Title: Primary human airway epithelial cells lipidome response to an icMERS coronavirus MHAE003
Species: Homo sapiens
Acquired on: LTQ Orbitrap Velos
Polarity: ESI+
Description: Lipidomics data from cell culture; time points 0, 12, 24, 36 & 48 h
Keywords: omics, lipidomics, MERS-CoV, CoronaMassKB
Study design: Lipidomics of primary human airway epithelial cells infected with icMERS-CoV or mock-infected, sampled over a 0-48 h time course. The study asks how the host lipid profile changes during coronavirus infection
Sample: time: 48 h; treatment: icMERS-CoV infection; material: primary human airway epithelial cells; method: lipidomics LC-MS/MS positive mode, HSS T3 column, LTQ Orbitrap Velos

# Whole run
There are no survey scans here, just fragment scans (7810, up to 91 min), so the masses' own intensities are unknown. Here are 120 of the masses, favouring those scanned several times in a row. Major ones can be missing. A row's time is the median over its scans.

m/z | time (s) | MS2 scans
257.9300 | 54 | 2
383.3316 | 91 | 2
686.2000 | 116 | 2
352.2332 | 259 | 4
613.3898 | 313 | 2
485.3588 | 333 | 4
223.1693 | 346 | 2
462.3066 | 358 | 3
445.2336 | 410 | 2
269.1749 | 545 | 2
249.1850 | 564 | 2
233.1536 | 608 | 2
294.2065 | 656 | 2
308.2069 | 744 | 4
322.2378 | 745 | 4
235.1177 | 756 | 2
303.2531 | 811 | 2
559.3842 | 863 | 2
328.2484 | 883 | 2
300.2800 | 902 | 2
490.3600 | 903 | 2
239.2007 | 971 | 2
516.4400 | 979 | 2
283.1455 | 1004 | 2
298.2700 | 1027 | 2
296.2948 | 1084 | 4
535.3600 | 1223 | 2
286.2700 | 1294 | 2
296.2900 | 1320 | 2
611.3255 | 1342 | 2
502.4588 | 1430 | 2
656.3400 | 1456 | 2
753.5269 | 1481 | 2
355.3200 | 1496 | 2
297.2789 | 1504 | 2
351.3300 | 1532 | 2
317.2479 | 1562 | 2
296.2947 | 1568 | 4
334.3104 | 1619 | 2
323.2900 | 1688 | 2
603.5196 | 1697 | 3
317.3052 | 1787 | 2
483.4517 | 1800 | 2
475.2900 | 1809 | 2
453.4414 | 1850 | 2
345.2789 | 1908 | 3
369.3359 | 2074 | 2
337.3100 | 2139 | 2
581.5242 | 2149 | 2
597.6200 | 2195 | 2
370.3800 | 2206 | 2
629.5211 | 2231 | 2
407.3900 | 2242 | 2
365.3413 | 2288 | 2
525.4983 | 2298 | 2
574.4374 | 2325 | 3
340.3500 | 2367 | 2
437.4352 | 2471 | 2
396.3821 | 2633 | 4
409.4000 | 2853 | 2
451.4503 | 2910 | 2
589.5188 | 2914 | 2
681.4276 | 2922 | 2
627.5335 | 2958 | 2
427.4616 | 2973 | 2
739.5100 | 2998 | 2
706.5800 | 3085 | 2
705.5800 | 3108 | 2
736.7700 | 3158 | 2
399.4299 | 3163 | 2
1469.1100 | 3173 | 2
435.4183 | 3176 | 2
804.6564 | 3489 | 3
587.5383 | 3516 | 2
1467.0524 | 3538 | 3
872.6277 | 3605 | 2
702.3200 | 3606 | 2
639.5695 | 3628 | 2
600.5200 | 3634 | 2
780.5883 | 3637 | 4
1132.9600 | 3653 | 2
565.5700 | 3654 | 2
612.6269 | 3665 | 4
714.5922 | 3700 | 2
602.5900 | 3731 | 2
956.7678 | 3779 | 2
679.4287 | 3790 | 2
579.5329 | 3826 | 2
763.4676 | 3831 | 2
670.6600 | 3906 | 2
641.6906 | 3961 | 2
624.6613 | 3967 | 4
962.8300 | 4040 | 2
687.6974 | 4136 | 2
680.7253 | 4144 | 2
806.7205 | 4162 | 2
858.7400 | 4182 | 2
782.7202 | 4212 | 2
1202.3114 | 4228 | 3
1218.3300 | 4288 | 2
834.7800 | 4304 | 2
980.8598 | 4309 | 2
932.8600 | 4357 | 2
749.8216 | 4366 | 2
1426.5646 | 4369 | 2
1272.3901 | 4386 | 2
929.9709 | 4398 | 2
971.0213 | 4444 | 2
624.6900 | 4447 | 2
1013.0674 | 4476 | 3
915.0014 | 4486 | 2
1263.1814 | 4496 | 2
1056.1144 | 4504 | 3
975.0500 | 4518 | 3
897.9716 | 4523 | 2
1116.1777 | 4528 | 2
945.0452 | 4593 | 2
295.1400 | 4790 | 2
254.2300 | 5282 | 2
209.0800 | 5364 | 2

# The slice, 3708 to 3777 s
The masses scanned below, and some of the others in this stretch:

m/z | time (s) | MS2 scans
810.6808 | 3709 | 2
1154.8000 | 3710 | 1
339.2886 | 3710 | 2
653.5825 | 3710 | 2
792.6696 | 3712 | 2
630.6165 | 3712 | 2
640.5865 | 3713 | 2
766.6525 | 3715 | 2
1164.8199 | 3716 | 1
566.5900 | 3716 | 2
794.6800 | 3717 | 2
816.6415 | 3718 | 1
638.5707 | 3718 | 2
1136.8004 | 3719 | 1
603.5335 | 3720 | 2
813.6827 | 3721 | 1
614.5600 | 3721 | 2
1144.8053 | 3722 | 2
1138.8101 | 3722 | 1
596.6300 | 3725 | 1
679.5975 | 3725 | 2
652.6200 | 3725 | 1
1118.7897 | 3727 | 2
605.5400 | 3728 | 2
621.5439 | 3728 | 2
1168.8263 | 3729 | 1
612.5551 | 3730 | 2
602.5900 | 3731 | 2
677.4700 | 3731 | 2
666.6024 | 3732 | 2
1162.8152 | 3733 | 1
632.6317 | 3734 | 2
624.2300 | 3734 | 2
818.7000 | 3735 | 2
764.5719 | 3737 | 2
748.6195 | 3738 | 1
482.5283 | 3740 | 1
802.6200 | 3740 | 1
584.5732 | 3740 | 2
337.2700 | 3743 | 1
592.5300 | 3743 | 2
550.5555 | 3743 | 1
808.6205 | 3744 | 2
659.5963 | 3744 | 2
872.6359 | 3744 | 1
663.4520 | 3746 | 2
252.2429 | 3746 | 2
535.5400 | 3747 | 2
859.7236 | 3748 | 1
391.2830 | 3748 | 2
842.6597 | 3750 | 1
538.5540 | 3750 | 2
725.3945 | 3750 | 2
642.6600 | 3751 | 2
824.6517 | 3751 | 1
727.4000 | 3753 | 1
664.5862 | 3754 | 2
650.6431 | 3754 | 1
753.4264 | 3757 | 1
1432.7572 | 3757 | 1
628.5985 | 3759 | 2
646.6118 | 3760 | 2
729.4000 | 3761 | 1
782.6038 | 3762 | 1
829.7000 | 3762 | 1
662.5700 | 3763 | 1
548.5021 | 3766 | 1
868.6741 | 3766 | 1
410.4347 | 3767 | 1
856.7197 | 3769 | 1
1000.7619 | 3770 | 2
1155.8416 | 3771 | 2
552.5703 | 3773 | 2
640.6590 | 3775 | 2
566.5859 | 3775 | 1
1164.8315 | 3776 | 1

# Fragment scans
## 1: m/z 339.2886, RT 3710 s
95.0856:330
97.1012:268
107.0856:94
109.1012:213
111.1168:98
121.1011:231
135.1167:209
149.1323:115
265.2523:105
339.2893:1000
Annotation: Ion C21H39O3+, likely [M+H-H2O]+ of C21H40O4; structure open. Confidence 0.84.
Annotated peaks:
  m/z 339.2893 C21H39O3+ precursor
  m/z 265.2523 C18H33O+ (C3H6O2 lost)
  m/z 149.1323 C11H17+
  m/z 135.1167 C10H15+
  m/z 121.1011 C9H13+
  m/z 111.1168 C8H15+
  m/z 109.1012 C8H13+
  m/z 107.0856 C8H11+
  m/z 97.1012 C7H13+
  m/z 95.0856 C7H11+

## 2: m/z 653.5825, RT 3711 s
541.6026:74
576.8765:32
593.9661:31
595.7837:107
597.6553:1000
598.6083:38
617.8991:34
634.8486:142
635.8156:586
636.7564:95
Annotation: Likely inorganic or metal-containing ion. This scan alone may not settle the call. Confidence 0.76.

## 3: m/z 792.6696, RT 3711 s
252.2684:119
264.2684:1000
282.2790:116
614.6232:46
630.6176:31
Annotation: Probably HexCer 42:2;O2, C48H91NO8, as [M+H-H2O]+. Confidence 0.82.
Annotated peaks:
  m/z 614.6232 C42H80NO+
  m/z 282.2790 C18H36NO+
  m/z 264.2684 C18H34N+
  m/z 252.2684 C17H34N+

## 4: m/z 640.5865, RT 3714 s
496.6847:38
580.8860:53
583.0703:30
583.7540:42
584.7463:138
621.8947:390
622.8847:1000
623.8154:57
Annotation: Tentative composition C39H78NO5+.

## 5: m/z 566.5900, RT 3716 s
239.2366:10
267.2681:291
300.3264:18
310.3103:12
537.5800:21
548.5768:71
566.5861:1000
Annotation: Tentative composition C37H76NO2+. This scan alone may not settle the call. Confidence 0.69.
Annotated peaks:
  m/z 566.5861 C37H76NO2+ precursor
  m/z 548.5768 C37H74NO+ (H2O lost)
  m/z 310.3103 C20H40NO+
  m/z 300.3264 C19H42NO+
  m/z 267.2681 C18H35O+

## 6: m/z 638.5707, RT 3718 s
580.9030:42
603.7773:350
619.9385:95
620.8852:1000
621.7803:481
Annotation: Ion formula C39H76NO5+; adduct and structure open. This scan alone may not settle the call. Some main peaks are unassigned, so the spectrum may be mixed.

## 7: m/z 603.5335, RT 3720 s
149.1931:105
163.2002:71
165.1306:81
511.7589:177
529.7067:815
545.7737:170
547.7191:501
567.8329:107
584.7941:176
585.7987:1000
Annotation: Ion formula C39H71O4+; adduct and structure open. This scan alone may not settle the call.

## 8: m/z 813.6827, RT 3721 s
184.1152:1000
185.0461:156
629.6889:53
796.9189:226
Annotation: Tentative composition C47H94N2O6P+. Some main peaks are unassigned, so the spectrum may be mixed.

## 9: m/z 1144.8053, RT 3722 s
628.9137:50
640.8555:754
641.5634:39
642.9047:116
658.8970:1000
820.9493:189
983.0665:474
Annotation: Tentative composition C62H114NO17+. This scan alone may not settle the call. Some main peaks are unassigned, so the spectrum may be mixed.

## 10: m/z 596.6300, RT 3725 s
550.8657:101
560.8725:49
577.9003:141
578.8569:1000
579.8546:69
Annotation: Likely inorganic or metal-containing ion. Confidence 0.80.

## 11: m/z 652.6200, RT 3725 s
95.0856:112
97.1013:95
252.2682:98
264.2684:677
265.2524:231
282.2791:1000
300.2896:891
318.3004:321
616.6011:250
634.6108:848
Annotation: A weak lead: Cer 41:1;O3, C41H81NO4, [M+H]+. Confidence 0.54.
Annotated peaks:
  m/z 634.6108 C41H80NO3+ (H2O lost)
  m/z 616.6011 C41H78NO2+ (2 H2O lost)
  m/z 318.3004 C18H40NO3+
  m/z 300.2896 C18H38NO2+
  m/z 282.2791 C18H36NO+
  m/z 265.2524 C18H33O+
  m/z 264.2684 C18H34N+
  m/z 252.2682 C17H34N+
  m/z 97.1013 C7H13+
  m/z 95.0856 C7H11+

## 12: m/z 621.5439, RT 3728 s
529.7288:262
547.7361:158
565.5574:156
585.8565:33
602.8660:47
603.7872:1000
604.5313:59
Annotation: Ion formula C39H73O5+; adduct and structure open. This scan alone may not settle the call. Some main peaks are unassigned, so the spectrum may be mixed.

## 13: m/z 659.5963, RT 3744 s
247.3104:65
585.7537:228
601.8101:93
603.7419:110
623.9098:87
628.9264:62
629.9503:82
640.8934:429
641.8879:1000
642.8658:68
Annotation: Ion formula C43H79O4+; adduct and structure open. This scan alone may not settle the call.

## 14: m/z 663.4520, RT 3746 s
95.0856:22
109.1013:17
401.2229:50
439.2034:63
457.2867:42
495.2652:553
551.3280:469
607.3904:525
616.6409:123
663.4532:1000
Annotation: Likely Tris(2,4-di-tert-butylphenyl)phosphate, CC(C)(C)c1ccc(OP(=O)(Oc2ccc(C(C)(C)C)cc2C(C)(C)C)Oc2ccc(C(C)(C)C)cc2C(C)(C)C)c(C(C)(C)C)c1 (C42H63O4P, [M+H]+). Confidence 0.78. Likely class: Organic phosphoric acids and derivatives.
Ranked candidates for C42H63O4P [M+H]+:
  Tris(2,4-di-tert-butylphenyl)phosphate, CC(C)(C)c1ccc(OP(=O)(Oc2ccc(C(C)(C)C)cc2C(C)(C)C)Oc2ccc(C(C)(C)C)cc2C(C)(C)C)c(C(C)(C)C)c1 0.78
  tris(3,5-ditert-butylphenyl) phosphate, CC(C)(C)c1cc(OP(=O)(Oc2cc(C(C)(C)C)cc(C(C)(C)C)c2)Oc2cc(C(C)(C)C)cc(C(C)(C)C)c2)cc(C(C)(C)C)c1 0.04
  other 0.18
Annotated peaks:
  m/z 663.4532 C42H64O4P+ precursor
  m/z 607.3904 C38H56O4P+ (C4H8 lost)
  m/z 551.3280 C34H48O4P+
  m/z 495.2652 C30H40O4P+
  m/z 457.2867 C28H42O3P+
  m/z 439.2034 C26H32O4P+
  m/z 401.2229 C24H34O3P+
  m/z 95.0856 C7H11+

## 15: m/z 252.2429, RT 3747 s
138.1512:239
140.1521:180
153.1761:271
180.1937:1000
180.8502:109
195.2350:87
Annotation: Ion formula C15H30N3+; adduct and structure open. This scan alone may not settle the call. Some main peaks are unassigned, so the spectrum may be mixed.

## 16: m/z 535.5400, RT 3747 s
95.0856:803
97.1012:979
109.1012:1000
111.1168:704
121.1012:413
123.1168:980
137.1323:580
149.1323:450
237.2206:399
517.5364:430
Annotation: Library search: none. Tentative formulas, best first: C36H71O2+, score 0.41. Small ions: 149.1323 C11H17+, 137.1323 C10H17+, 123.1168 C9H15+, 121.1012 C9H13+, 111.1168 C8H15+, 109.1012 C8H13+, 97.1012 C7H13+, 95.0856 C7H11+.

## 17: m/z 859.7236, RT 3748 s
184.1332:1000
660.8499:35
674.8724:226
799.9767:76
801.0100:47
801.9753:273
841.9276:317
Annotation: Probably SM 44:1;O3, C49H99N2O7P, as [M+H]+. This scan alone may not settle the call. Confidence 0.76.
Annotated peaks:
  m/z 184.1332 C10H18NO2+

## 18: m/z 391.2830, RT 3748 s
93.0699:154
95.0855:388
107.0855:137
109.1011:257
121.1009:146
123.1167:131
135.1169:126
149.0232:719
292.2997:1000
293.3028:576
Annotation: Ion C24H39O4+, likely [M+H]+ of C24H38O4; structure open. Confidence 0.75.
Annotated peaks:
  m/z 149.0232 C8H5O3+
  m/z 135.1169 C10H15+
  m/z 123.1167 C9H15+
  m/z 121.1009 C9H13+
  m/z 109.1011 C8H13+
  m/z 107.0855 C8H11+
  m/z 95.0855 C7H11+
  m/z 93.0699 C7H9+

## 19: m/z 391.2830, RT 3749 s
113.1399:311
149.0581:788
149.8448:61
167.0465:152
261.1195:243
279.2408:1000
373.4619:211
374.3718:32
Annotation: Tentative composition C24H39O4+. This scan alone may not settle the call. Some main peaks are unassigned, so the spectrum may be mixed.

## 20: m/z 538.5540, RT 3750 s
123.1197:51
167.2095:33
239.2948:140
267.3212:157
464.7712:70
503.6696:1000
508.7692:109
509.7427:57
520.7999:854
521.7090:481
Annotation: Ion formula C35H72NO2+; adduct and structure open. This scan alone may not settle the call. Some main peaks are unassigned, so the spectrum may be mixed.

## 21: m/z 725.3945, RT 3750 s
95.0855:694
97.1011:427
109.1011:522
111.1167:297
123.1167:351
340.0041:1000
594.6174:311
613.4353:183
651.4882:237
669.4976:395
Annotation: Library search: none. No formula scored well. Small ions: 123.1167 C9H15+, 111.1167 C8H15+, 109.1011 C8H13+, 97.1011 C7H13+, 95.0855 C7H11+.

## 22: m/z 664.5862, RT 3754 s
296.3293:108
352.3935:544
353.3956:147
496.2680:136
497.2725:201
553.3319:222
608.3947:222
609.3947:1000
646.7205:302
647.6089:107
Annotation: Tentative composition C41H78NO5+. This scan alone may not settle the call.

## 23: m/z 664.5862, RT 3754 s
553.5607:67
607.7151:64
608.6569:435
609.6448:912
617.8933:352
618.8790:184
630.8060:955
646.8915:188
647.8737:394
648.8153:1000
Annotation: Tentative composition C41H78NO5+. This scan alone may not settle the call. Some main peaks are unassigned, so the spectrum may be mixed.

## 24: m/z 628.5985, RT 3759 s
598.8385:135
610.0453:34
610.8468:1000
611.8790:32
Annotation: Likely inorganic or metal-containing ion. This scan alone may not settle the call. Confidence 0.78.

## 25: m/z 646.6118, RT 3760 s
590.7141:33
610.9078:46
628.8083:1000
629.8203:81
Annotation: Ion formula C42H80NO3+; adduct and structure open. This scan alone may not settle the call. Some main peaks are unassigned, so the spectrum may be mixed.

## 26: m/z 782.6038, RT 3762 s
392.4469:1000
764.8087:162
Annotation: Tentative composition C45H85NO7P+. Some main peaks are unassigned, so the spectrum may be mixed.

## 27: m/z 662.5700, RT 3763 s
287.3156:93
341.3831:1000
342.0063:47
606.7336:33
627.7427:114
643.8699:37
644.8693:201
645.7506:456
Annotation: Ion formula C41H76NO5+; adduct and structure open. This scan alone may not settle the call. Some main peaks are unassigned, so the spectrum may be mixed.

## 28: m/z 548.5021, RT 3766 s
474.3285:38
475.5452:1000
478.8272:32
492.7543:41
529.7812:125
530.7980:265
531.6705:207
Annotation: Tentative composition C35H66NO3+. This scan alone may not settle the call. Some main peaks are unassigned, so the spectrum may be mixed.

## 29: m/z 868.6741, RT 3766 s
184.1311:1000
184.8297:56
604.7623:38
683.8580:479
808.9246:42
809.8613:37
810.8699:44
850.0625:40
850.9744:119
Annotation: Tentative composition C50H95NO8P+. This scan alone may not settle the call. Some main peaks are unassigned, so the spectrum may be mixed.

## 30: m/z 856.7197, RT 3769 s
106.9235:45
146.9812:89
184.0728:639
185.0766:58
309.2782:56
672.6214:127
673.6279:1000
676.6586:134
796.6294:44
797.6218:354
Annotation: Tentative composition C49H99N3O6P+. Another ion of the same compound would help confirm this. Confidence 0.50.
Annotated peaks:
  m/z 309.2782 C20H37O2+

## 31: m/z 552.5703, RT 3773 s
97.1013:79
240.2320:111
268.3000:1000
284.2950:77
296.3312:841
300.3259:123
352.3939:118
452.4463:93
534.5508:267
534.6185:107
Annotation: Ion C36H74NO2+, likely [M+H]+ of C36H73NO2; structure open. Confidence 0.87.
Annotated peaks:
  m/z 452.4463 C29H58NO2+
  m/z 352.3939 C24H50N+
  m/z 300.3259 C19H42NO+
  m/z 296.3312 C20H42N+
  m/z 284.2950 C18H38NO+
  m/z 268.3000 C18H38N+
  m/z 240.2320 C15H30NO+
  m/z 97.1013 C7H13+

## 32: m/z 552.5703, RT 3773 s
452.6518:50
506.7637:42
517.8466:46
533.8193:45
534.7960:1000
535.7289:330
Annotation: Ion formula C36H74NO2+; adduct and structure open. This scan alone may not settle the call.

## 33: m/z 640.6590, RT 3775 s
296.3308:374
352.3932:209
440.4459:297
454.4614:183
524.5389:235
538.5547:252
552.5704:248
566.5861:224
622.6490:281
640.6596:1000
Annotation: Formula only (level 4): C41H85NO3, [M+H]+.
Annotated peaks:
  m/z 640.6596 C41H86NO3+ precursor
  m/z 622.6490 C41H84NO2+ (H2O lost)
  m/z 566.5861 C37H76NO2+ (C4H10O lost)
  m/z 552.5704 C36H74NO2+ (C5H12O lost)
  m/z 538.5547 C35H72NO2+
  m/z 524.5389 C34H70NO2+
  m/z 454.4614 C29H60NO2+
  m/z 440.4459 C28H58NO2+
  m/z 352.3932 C24H50N+
  m/z 296.3308 C20H42N+

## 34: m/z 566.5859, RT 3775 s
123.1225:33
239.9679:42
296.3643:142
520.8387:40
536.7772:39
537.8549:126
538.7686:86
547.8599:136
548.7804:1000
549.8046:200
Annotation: Tentative composition C37H76NO2+. This scan alone may not settle the call.

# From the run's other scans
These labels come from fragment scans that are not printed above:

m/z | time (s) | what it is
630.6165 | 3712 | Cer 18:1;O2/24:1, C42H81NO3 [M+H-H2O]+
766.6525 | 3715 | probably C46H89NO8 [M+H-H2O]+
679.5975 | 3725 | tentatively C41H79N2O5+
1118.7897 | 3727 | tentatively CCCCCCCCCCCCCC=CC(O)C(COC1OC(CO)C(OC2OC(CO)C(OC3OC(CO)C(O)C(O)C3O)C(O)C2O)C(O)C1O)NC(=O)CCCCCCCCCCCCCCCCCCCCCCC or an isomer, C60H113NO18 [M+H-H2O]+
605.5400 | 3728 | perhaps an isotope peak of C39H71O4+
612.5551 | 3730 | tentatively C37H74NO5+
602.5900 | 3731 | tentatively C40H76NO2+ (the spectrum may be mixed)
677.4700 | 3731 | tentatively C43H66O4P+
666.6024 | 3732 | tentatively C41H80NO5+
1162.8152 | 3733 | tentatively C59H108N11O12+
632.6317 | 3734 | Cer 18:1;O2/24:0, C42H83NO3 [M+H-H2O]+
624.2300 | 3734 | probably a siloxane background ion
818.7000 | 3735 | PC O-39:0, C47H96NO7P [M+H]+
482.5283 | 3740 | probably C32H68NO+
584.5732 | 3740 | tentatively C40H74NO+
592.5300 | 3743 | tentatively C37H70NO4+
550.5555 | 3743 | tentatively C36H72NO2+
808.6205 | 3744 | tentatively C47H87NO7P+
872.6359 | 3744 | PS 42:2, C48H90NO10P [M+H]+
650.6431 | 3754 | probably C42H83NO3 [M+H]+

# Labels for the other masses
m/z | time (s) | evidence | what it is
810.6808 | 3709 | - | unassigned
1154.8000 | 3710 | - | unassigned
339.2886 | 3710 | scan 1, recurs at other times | probably C21H40O4 [M+H-H2O]+ (perhaps background, or a peak's tail)
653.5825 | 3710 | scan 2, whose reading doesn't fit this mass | unassigned
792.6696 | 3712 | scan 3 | likely HexCer 42:2;O2, C48H91NO8 [M+H-H2O]+
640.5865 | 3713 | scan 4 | tentatively C39H78NO5+
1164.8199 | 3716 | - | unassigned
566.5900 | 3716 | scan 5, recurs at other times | tentatively C37H76NO2+ (perhaps background, or a peak's tail)
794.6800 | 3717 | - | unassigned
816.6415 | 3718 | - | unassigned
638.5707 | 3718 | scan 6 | probably C39H76NO5+ (the spectrum may be mixed)
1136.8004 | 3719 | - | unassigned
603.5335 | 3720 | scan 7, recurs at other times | probably C39H71O4+ (perhaps background, or a peak's tail)
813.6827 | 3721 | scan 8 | tentatively C47H94N2O6P+ (the spectrum may be mixed)
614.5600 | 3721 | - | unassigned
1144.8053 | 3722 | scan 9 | tentatively C62H114NO17+ (the spectrum may be mixed)
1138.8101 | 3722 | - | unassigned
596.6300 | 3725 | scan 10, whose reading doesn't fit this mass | unassigned
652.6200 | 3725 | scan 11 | tentatively Cer 41:1;O3, C41H81NO4 [M+H]+
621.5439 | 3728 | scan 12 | probably C39H73O5+ (the spectrum may be mixed)
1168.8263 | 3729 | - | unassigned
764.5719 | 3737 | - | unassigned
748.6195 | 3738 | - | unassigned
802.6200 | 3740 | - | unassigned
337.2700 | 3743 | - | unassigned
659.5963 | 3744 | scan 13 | probably C43H79O4+
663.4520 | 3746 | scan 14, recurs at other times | likely Tris(2,4-di-tert-butylphenyl)phosphate, C42H63O4P [M+H]+, usually a lab contaminant (perhaps background, or a peak's tail)
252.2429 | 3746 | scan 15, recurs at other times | probably C15H30N3+ (the spectrum may be mixed) (perhaps background, or a peak's tail)
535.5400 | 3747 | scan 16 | unassigned
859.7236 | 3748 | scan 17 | likely SM 44:1;O3, C49H99N2O7P [M+H]+
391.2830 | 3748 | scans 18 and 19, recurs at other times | probably C24H38O4 [M+H]+ (perhaps background, or a peak's tail)
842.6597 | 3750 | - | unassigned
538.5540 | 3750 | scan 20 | probably C35H72NO2+ (the spectrum may be mixed)
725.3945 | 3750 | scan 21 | unassigned
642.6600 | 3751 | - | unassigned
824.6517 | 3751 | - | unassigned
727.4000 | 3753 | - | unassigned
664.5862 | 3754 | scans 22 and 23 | tentatively C41H78NO5+
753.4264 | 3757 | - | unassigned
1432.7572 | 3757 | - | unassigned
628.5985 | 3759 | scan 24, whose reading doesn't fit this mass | unassigned
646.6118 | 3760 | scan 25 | probably C42H80NO3+ (the spectrum may be mixed)
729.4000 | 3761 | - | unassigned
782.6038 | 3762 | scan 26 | tentatively C45H85NO7P+ (the spectrum may be mixed)
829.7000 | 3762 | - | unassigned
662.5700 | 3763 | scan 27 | probably C41H76NO5+ (the spectrum may be mixed)
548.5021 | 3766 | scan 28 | tentatively C35H66NO3+ (the spectrum may be mixed)
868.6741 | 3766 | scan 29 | tentatively C50H95NO8P+ (the spectrum may be mixed)
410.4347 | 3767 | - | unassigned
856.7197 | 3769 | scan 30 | tentatively C49H99N3O6P+
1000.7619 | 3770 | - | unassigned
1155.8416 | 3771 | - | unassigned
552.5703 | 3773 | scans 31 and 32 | probably C36H73NO2 [M+H]+
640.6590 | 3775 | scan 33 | probably C41H85NO3 [M+H]+
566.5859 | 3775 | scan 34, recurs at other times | tentatively C37H76NO2+ (perhaps background, or a peak's tail)
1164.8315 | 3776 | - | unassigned